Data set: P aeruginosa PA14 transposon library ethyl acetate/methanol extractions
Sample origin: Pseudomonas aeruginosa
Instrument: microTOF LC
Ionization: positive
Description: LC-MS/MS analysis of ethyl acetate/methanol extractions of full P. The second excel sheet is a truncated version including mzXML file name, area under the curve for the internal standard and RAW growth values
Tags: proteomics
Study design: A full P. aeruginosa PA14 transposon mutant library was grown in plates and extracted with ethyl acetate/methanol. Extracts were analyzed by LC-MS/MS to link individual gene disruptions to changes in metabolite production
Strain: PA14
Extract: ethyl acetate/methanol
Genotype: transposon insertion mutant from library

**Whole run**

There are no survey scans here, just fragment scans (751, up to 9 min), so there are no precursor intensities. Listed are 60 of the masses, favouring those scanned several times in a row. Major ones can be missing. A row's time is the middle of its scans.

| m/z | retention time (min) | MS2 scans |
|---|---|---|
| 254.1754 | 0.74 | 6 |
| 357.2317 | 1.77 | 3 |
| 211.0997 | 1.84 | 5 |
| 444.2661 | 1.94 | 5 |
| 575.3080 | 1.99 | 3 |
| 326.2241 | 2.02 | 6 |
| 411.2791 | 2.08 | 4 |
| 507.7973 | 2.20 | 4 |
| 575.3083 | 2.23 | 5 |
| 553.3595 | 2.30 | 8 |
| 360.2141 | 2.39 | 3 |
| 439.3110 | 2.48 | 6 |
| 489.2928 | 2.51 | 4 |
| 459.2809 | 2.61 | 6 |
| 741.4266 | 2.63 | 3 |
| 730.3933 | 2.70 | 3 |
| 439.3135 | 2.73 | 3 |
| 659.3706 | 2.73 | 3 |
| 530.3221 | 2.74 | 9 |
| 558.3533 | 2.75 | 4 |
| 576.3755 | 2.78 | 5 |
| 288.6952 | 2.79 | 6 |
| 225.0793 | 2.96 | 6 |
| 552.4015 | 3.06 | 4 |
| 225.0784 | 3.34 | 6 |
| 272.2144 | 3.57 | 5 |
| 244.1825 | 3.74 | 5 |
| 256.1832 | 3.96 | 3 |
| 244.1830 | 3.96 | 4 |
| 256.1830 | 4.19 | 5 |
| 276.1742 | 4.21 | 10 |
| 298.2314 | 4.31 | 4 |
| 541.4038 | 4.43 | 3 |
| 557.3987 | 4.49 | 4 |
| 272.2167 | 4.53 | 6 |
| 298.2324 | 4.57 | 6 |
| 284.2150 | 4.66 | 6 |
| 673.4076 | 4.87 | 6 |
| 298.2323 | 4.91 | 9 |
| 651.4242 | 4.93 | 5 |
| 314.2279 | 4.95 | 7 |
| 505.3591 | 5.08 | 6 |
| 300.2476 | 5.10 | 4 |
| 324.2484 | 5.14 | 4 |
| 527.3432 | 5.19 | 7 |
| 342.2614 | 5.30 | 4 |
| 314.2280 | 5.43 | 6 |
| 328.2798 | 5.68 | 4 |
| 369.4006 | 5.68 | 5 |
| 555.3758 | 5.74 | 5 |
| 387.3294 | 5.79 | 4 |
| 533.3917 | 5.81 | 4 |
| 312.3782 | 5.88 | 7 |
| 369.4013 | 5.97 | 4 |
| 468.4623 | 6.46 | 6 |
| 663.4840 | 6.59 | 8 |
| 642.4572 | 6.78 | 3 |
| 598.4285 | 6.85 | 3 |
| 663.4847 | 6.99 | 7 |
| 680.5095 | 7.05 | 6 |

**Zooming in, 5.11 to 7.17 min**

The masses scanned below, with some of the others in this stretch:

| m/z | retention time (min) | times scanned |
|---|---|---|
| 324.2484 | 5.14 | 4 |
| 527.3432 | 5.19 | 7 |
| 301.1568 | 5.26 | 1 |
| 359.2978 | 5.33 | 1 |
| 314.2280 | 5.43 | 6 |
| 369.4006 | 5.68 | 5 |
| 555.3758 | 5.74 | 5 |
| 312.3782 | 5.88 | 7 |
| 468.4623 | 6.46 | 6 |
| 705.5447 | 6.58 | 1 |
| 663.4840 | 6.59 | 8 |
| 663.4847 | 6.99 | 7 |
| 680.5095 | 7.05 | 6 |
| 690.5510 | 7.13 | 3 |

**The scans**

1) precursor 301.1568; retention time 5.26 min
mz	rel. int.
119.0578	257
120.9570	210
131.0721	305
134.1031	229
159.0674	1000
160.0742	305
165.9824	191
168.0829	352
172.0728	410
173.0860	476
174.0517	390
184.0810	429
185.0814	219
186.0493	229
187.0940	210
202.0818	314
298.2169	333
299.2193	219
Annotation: Ion formula probably C20H22NaO+. Another ion of the same compound would help confirm this. Much of the strong signal is not assigned to this ion.

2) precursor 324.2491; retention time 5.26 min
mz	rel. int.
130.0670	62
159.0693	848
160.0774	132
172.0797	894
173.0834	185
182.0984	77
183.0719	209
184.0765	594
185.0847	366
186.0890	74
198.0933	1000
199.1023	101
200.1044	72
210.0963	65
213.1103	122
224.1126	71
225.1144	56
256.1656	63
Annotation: Likely calcium adduct ion: CaC17H36N2O+.

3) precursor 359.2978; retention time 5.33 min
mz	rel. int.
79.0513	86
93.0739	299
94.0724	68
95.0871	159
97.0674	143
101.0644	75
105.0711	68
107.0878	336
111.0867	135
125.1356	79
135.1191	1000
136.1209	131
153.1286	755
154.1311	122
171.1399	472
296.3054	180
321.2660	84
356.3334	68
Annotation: Ion formula probably C24H39O2+. Much of the strong signal is not assigned to this ion.

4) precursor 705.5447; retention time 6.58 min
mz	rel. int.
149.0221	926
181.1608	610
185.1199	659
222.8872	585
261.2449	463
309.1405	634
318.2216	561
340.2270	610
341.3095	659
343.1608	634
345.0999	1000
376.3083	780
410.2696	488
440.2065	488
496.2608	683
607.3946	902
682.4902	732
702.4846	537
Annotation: Ion formula probably C39H78O8P+.

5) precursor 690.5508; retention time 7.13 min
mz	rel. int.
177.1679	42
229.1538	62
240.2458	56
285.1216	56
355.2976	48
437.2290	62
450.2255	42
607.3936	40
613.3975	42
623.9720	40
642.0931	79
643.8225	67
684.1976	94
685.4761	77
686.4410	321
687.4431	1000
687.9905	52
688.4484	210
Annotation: Ion formula probably C38H77NO7P+.

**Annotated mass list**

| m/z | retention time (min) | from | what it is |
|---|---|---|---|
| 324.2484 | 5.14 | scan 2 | probably a calcium adduct ion |
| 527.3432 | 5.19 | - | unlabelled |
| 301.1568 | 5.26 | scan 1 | tentatively C20H22NaO+ (the spectrum may be mixed) |
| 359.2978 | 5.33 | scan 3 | tentatively C24H39O2+ (the spectrum may be mixed) |
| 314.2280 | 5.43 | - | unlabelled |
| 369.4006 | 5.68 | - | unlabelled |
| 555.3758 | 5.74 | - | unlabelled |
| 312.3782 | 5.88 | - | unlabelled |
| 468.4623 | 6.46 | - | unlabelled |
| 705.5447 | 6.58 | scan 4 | tentatively C39H78O8P+ |
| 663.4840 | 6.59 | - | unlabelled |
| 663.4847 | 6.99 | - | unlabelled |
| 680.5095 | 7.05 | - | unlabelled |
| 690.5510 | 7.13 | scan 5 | tentatively C38H77NO7P+ |